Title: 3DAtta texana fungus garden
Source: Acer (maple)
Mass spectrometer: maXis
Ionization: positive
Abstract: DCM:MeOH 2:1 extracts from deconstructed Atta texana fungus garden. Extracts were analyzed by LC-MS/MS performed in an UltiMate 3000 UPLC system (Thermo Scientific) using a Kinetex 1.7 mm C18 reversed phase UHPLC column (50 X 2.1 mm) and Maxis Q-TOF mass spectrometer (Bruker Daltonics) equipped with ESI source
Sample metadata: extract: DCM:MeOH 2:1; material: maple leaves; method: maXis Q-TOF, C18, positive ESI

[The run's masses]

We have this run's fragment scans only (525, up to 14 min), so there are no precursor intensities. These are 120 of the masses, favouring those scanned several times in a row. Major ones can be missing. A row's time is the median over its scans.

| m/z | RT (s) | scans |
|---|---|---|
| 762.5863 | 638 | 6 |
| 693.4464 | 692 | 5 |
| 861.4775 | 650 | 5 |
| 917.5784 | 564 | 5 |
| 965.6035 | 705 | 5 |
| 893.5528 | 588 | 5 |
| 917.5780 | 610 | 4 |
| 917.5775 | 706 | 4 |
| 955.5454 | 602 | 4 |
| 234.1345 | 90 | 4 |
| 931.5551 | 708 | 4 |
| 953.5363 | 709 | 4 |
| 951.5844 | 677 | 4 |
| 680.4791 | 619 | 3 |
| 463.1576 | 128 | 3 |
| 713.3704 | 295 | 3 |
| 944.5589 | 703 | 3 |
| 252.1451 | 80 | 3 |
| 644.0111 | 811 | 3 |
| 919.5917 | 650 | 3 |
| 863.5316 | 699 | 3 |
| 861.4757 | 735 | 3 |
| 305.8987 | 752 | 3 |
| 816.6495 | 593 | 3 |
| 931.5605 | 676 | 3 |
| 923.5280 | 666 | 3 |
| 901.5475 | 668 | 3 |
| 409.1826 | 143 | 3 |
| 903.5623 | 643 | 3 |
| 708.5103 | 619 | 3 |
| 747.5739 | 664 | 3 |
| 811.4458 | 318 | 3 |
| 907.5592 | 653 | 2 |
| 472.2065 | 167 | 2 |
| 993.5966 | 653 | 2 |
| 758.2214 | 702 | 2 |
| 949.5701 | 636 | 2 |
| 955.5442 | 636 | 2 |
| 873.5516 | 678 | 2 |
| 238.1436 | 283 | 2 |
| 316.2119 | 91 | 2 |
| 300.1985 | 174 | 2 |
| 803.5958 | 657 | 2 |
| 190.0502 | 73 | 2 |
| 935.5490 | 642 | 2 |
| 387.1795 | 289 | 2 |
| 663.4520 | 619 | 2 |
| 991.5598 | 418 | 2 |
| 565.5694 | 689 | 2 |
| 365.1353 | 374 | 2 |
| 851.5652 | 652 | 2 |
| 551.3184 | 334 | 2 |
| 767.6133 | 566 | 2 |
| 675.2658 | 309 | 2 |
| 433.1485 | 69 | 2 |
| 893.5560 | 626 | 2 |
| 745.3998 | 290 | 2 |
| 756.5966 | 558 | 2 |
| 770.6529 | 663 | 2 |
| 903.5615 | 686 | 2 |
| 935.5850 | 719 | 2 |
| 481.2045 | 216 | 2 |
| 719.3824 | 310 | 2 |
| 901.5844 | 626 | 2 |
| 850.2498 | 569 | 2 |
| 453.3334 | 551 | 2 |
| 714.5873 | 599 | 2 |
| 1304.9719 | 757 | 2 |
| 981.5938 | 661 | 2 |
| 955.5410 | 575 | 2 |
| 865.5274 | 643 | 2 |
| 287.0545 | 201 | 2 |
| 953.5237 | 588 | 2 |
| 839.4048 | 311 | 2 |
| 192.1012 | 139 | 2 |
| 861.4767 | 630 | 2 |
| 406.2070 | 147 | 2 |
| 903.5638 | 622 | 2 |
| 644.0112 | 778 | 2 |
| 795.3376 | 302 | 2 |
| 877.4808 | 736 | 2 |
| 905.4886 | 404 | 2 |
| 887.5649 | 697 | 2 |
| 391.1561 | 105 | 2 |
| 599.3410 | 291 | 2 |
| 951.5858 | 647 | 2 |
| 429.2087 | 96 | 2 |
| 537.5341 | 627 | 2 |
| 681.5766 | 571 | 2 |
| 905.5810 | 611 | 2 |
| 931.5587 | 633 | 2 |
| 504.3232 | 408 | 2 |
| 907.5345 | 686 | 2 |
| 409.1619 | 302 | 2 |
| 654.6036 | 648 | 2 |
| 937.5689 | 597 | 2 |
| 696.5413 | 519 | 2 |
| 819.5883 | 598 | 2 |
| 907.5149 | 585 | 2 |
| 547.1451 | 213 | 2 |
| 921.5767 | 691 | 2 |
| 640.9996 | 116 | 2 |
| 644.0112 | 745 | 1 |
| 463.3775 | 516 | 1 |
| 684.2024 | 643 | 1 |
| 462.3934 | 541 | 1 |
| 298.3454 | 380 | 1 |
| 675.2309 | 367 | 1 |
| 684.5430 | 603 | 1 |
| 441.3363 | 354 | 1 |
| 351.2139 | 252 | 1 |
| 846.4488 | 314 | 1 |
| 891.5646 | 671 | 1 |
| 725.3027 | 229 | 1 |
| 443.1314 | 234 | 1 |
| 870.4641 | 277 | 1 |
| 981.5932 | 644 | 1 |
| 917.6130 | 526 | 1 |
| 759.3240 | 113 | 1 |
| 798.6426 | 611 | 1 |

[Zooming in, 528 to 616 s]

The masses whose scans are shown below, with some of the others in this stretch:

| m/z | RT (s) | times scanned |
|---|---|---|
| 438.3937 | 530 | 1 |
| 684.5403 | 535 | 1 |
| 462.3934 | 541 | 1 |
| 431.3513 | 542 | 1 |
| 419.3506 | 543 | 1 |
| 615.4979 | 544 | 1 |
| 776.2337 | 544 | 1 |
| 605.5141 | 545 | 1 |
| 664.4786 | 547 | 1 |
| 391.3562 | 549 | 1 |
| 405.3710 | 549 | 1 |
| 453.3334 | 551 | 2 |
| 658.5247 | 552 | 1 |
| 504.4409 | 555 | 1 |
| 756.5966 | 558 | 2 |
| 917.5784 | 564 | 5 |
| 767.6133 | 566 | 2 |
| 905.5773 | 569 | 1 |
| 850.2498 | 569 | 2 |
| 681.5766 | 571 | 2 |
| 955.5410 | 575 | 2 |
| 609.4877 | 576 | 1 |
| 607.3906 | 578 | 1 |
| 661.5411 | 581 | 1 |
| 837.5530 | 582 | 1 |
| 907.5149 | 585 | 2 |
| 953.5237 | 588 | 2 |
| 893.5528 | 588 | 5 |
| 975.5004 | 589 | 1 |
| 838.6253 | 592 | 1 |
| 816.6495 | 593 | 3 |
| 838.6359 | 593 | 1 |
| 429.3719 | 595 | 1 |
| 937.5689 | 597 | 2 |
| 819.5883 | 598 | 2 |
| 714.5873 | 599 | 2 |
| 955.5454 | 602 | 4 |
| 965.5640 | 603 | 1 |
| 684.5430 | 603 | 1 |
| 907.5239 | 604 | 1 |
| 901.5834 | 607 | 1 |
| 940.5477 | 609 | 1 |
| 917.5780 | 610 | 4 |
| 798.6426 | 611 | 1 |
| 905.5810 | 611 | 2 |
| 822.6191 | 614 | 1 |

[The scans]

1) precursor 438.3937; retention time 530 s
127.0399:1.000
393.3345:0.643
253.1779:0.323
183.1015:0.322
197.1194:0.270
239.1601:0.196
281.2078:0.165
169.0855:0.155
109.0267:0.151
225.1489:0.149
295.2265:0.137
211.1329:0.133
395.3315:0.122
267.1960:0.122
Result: Losses from the precursor: C2H7N to 393.3345. Formula: undetermined. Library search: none.

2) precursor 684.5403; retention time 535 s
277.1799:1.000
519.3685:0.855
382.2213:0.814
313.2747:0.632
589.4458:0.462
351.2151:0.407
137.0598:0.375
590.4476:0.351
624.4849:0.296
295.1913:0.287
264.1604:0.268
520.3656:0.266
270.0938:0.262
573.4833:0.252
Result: Ion formula probably C39H74NO8+.

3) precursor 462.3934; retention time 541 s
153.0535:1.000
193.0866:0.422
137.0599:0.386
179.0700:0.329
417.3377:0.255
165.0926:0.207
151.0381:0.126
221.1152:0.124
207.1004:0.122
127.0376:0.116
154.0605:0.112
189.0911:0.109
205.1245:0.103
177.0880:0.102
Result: Ion formula probably C29H52NO3+. Confidence 0.80.
Fragment ions:
  417.3377: C27H45O3+ (C2H7N lost)
  207.1004: C12H15O3+
  193.0866: C11H13O3+
  189.0911: C12H13O2+
  179.0700: C10H11O3+
  153.0535: C8H9O3+
  151.0381: C8H7O3+
  137.0599: C8H9O2+

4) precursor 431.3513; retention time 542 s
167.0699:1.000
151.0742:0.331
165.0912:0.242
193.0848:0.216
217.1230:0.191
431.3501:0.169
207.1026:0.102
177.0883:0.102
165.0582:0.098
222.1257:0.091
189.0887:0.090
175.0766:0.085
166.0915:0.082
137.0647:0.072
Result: Ion formula probably C28H47O3+. Confidence 0.72.
Candidates for C28H46O3 [M+H]+, with the chance of each:
  CC1=C(C)C2=C(CCC(C)(CCCC(C)CCCC(C)CCCC(C)C)O2)C(=O)C1=O: 11%
  CC(=CCC1=C(O)C(C)=C(C)C(=O)C1=O)CCCC(C)CCCC(C)CCCC(C)C: 6%
  Cc1c(O)cc2c(c1C)OC(C)(CCCC(C)CCCC(C)CCCC(C)C)CC2=O: 5%
  Cc1c(O)cc2c(c1C=O)OC(C)(CCCC(C)CCCC(C)CCCC(C)C)CC2: 3%
  not listed: 75%
Fragment ions:
  431.3501: precursor
  217.1230: C14H17O2+
  193.0848: C11H13O3+
  167.0699: C9H11O3+
  165.0912: C10H13O2+
  151.0742: C9H11O2+

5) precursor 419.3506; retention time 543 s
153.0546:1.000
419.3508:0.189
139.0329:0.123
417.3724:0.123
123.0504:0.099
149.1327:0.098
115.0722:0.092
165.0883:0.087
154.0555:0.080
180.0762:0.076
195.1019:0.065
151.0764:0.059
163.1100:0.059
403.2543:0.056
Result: Ion formula probably C27H47O3+. Confidence 0.59.
Fragment ions:
  419.3508: precursor
  195.1019: C11H15O3+
  153.0546: C8H9O3+
  149.1327: C11H17+

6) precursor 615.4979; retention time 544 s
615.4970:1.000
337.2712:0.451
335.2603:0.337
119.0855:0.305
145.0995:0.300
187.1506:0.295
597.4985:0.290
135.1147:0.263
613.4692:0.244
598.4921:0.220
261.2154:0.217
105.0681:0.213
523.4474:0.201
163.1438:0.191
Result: Fragments with one fitting formula: 163.1438 C7H19N2O2+, 119.0855 C9H11+. Formula: undetermined. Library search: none.

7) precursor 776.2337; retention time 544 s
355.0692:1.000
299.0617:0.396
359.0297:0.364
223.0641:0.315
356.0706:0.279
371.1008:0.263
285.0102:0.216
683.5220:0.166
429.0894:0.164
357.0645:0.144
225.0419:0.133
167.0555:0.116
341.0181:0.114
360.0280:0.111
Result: Likely siloxane background ion. Confidence 0.95.

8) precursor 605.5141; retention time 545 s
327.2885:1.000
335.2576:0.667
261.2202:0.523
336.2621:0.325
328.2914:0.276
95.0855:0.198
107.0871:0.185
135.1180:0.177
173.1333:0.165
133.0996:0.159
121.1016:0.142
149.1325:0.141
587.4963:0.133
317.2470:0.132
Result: C38H69O5+; most likely C38H68O5 as [M+H]+. No structure assigned. Confidence 0.97. Class: Glycerolipids.
Fragment ions:
  335.2576: C21H35O3+
  327.2885: C20H39O3+
  317.2470: C21H33O2+
  261.2202: C18H29O+
  173.1333: C13H17+
  149.1325: C11H17+
  121.1016: C9H13+
  95.0855: C7H11+

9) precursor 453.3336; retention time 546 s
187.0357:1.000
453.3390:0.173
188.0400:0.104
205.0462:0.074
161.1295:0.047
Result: Ion formula probably C28H46NaO3+. Confidence 0.58.
Candidates for C28H46O3 [M+Na]+, with the chance of each:
  Cc1c(O)cc2c(c1C=O)OC(C)(CCCC(C)CCCC(C)CCCC(C)C)CC2: 11%
  Cc1cc(O)c(C=O)c2c1OC(C)(CCCC(C)CCCC(C)CCCC(C)C)CC2: 10%
  CC(=O)c1c(O)ccc2c1OC(C)(CCCC(C)CCCC(C)CCCC(C)C)CC2: 6%
  CC(=O)c1cc2c(cc1O)OC(C)(CCCC(C)CCCC(C)CCCC(C)C)CC2: 4%
  not listed: 69%
Fragment ions:
  187.0357: C9H8NaO3+

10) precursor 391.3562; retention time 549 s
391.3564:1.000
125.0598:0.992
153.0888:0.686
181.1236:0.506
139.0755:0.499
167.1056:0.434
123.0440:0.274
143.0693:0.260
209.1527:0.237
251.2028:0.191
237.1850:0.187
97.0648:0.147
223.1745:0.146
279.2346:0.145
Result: Ion formula probably C26H47O2+. Confidence 0.59.
Fragment ions:
  391.3564: precursor
  237.1850: C15H25O2+ (C11H22 lost)
  209.1527: C13H21O2+ (C13H26 lost)
  167.1056: C10H15O2+
  139.0755: C8H11O2+
  125.0598: C7H9O2+
  123.0440: C7H7O2+
  97.0648: C6H9O+

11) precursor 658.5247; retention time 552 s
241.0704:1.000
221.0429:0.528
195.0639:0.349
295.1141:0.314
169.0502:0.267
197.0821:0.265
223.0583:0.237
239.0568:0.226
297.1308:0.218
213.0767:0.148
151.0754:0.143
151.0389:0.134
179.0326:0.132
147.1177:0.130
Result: Ion formula probably C37H72NO8+. Confidence 0.55.
Fragment ions:
  241.0704: C11H13O6+
  221.0429: C11H9O5+
  213.0767: C10H13O5+
  197.0821: C13H11NO+•
  195.0639: C10H11O4+
  179.0326: C9H7O4+
  169.0502: C8H9O4+
  151.0754: C9H11O2+
  151.0389: C8H7O3+

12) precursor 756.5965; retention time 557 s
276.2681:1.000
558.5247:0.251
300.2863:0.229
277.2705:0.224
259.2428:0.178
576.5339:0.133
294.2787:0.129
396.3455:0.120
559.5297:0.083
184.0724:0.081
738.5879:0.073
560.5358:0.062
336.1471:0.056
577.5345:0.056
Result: C43H82NO9+; most likely C43H81NO9 as [M+H]+. No structure assigned. Confidence 0.98. Class: Sphingolipids.
Fragment ions:
  738.5879: C43H80NO8+ (H2O lost)
  576.5339: C37H70NO3+ (C6H12O6 lost)
  560.5358: C37H70NO2+ (C6H12O7 lost)
  558.5247: C37H68NO2+ (C6H14O7 lost)
  396.3455: C24H46NO3+
  294.2787: C19H36NO+
  276.2681: C19H34N+
  259.2428: C19H31+

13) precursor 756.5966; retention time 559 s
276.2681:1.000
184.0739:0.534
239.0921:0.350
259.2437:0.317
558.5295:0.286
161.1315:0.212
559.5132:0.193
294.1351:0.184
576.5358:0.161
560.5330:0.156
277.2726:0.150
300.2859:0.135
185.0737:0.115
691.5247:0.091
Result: Losses from the precursor: C6H12O6 to 576.5358. Fragments with one fitting formula: 161.1315 C12H17+. Formula: undetermined. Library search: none.

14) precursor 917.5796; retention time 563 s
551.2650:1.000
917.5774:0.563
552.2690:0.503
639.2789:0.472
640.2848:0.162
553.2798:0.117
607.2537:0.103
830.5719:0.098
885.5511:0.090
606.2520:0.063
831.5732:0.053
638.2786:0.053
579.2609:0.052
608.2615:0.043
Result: Ion formula probably C56H77N4O7+. Confidence 0.68.
Candidates for C56H76N4O7 [M+H]+, with the chance of each:
  C=Cc1c(C)c2cc3nc(c4c5nc(cc6[nH]c(cc1[nH]2)c(C)c6CC)C(C)=C5C(=O)OC4(OC)C(=O)OC)C(CCC(=O)OCC=C(C)CCCC(C)CCCC(C)CCCC(C)C)C3C: 16%
  C=Cc1c2[nH]c(c1C)C=C1N=C(C(=C(O)C(=O)OC)C3=NC(=CC4=NC(=C2)C(C)=C4CC)C(C)=C3C(=O)OC)C(CCC(=O)OCC=C(C)CCCC(C)CCCC(C)CCCC(C)C)C1C: 6%
  not listed: 78%
Fragment ions:
  917.5774: precursor
  885.5511: C55H73N4O6+ (CH4O lost)
  831.5732: C53H75N4O4+ (C3H2O3 lost)
  639.2789: C36H39N4O7+
  608.2615: C37H38NO7+
  607.2537: C35H35N4O6+
  579.2609: C34H35N4O5+
  553.2798: C33H37N4O4+
  552.2690: C30H38N3O7+
  551.2650: C33H35N4O4+

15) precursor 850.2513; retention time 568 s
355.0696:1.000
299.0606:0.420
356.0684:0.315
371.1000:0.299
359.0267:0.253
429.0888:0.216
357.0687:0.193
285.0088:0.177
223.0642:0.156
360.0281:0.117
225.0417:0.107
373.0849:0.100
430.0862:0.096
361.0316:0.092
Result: Likely siloxane background ion. Confidence 0.95.

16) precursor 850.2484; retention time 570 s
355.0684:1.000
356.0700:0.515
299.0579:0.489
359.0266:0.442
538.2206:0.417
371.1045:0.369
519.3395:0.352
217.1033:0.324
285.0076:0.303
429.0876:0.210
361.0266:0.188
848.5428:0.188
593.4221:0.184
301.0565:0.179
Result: Likely siloxane background ion. This scan alone may not settle the call. Confidence 0.93.

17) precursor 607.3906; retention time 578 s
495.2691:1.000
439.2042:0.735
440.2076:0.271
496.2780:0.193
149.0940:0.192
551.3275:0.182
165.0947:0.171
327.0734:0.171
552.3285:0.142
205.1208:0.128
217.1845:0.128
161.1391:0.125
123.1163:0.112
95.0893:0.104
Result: Losses from the precursor: C4H8 to 551.3275. Fragments with one fitting formula: 161.1391 C6H17N4O+, 123.1163 C9H15+. Formula: undetermined. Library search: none.

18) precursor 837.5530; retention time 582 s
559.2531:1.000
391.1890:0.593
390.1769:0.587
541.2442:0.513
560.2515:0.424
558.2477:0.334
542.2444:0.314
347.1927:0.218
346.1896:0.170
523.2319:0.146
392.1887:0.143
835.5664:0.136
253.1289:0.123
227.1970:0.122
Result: Formula: undetermined. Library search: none.

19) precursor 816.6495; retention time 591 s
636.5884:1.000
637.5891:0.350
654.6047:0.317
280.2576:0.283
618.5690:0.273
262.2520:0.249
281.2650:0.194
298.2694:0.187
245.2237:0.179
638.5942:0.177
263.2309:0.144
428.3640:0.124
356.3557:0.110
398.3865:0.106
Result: C46H90NO10+; most likely C46H89NO10 as [M+H]+. No structure assigned. This scan alone may not settle the call. Confidence 0.79.
Fragment ions:
  654.6047: C40H80NO5+ (C6H10O5 lost)
  636.5884: C40H78NO4+ (C6H12O6 lost)
  618.5690: C36H76NO6+ (C10H14O4 lost)
  428.3640: C29H48O2+•
  262.2520: C18H32N+

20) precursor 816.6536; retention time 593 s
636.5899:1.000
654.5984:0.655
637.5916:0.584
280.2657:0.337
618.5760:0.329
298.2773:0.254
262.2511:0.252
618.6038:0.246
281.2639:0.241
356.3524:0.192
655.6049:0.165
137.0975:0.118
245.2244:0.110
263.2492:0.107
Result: Likely the lipid HexCer 40:1;O4 (C46H89NO10, [M+H]+). Confidence 0.73.
Fragment ions:
  655.6049: C44H79O3+
  654.5984: C40H80NO5+ (C6H10O5 lost)
  637.5916: C44H77O2+
  636.5899: C40H78NO4+ (C6H12O6 lost)
  618.5760: C44H74O+•
  356.3524: C22H46NO2+
  262.2511: C18H32N+

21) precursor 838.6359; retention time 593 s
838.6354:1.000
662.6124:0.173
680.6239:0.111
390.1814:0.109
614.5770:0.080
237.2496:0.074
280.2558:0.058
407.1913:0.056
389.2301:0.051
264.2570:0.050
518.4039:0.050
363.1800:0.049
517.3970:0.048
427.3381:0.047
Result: Appears at about the same time as scan 20, and together they fit one molecule, C46H89NO10, as [M+H]+ there and [M+Na]+ here. The ion is then C46H89NNaO10+.

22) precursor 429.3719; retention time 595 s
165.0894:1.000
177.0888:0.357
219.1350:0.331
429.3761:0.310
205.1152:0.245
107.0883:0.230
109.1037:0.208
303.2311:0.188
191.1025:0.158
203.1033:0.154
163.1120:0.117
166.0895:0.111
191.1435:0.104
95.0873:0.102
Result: Ion formula probably C29H49O2+. Much of the strong signal is not assigned to this ion.

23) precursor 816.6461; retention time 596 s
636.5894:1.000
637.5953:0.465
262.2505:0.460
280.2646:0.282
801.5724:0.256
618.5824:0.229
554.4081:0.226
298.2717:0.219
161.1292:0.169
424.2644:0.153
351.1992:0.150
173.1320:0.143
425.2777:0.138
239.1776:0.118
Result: Fragments with one fitting formula: 173.1320 C13H17+. Formula: undetermined. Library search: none.

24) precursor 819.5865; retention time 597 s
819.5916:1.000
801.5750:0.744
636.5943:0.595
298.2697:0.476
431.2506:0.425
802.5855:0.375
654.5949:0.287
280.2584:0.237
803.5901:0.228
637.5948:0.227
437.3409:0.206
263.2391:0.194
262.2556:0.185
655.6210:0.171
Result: Losses from the precursor: H2O to 801.5750. Formula: undetermined. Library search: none.

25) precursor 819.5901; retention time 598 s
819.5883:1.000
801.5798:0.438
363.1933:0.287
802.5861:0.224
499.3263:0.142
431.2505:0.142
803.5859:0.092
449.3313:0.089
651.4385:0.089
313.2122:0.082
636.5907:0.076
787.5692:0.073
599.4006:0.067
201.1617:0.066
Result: Losses from the precursor: H2O to 801.5798. Formula: undetermined. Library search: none.

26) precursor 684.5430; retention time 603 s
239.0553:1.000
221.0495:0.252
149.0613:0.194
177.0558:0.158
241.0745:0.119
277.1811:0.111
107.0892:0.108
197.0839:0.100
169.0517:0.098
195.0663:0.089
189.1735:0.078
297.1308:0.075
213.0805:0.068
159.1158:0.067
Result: Fragments with one fitting formula: 159.1158 C12H15+. Formula: undetermined. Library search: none.

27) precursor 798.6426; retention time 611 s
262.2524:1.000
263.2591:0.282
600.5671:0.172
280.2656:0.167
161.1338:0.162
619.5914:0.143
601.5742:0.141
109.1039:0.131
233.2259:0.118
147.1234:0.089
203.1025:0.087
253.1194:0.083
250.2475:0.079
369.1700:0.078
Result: Tentatively the lipid HexCer 40:2;O3 (C46H87NO9, [M+H]+). Confidence 0.67.
Fragment ions:
  601.5742: C37H77O5+ (C9H11NO4 lost)
  262.2524: C18H32N+
  233.2259: C17H29+

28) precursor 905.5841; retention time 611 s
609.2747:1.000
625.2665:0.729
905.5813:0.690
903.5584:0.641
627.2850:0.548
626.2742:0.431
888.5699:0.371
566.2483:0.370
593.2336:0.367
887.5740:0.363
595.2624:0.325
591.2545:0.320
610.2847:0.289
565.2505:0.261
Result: Losses from the precursor: H2O to 887.5740. Formula: undetermined. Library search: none.

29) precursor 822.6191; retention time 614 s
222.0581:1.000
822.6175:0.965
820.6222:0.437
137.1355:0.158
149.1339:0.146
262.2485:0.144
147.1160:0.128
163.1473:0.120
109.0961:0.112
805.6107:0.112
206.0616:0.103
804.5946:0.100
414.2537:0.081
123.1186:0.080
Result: Fragments with one fitting formula: 163.1473 C12H19+, 147.1160 C11H15+. Formula: undetermined. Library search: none.

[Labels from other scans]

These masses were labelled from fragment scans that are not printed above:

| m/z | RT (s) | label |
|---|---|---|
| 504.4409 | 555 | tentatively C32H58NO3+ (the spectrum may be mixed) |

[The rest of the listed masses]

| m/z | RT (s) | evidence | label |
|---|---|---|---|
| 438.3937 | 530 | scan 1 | unknown |
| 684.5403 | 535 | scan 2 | tentatively C39H74NO8+ |
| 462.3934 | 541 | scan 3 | tentatively C29H52NO3+ |
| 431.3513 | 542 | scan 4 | tentatively C28H47O3+ |
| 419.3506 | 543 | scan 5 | tentatively C27H47O3+ |
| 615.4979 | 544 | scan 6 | unknown |
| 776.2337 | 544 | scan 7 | probably a siloxane background ion |
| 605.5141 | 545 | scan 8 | probably C38H68O5 [M+H]+ |
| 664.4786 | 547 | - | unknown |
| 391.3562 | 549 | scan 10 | tentatively C26H47O2+ |
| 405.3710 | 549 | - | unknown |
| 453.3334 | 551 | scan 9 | tentatively C28H46NaO3+ |
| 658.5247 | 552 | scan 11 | tentatively C37H72NO8+ |
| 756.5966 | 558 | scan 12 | probably C43H81NO9 [M+H]+ |
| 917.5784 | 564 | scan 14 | tentatively C56H77N4O7+ |
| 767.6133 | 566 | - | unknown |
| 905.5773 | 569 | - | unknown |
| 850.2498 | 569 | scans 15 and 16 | probably a siloxane background ion |
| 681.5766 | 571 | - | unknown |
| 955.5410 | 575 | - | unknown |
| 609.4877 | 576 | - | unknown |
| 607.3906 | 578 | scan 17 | unknown |
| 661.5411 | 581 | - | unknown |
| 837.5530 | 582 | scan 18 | unknown |
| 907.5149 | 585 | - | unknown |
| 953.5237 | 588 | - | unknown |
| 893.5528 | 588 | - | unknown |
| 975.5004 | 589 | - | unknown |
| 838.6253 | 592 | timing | probably [M+Na]+ of the molecule that gives 816.6495 (likely HexCer 40:1;O4) |
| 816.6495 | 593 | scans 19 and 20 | likely HexCer 40:1;O4, C46H89NO10 [M+H]+ |
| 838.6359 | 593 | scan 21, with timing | probably [M+Na]+ of the molecule that gives 816.6495 (likely HexCer 40:1;O4) |
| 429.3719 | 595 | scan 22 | tentatively C29H49O2+ (the spectrum may be mixed) |
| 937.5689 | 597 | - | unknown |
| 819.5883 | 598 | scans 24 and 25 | unknown |
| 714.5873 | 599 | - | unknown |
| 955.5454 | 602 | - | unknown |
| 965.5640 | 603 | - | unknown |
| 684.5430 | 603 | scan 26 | unknown |
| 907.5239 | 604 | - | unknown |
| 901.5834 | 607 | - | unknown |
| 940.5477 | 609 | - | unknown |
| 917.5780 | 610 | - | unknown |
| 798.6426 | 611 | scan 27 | tentatively HexCer 40:2;O3, C46H87NO9 [M+H]+ |
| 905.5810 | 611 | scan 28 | unknown |
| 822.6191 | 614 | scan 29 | unknown |

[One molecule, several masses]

- At 593 s, 3 masses probably come from one molecule, likely HexCer 40:1;O4 (C46H89NO10): 816.6495 [M+H]+, 838.6253 [M+Na]+ and 838.6359 [M+Na]+.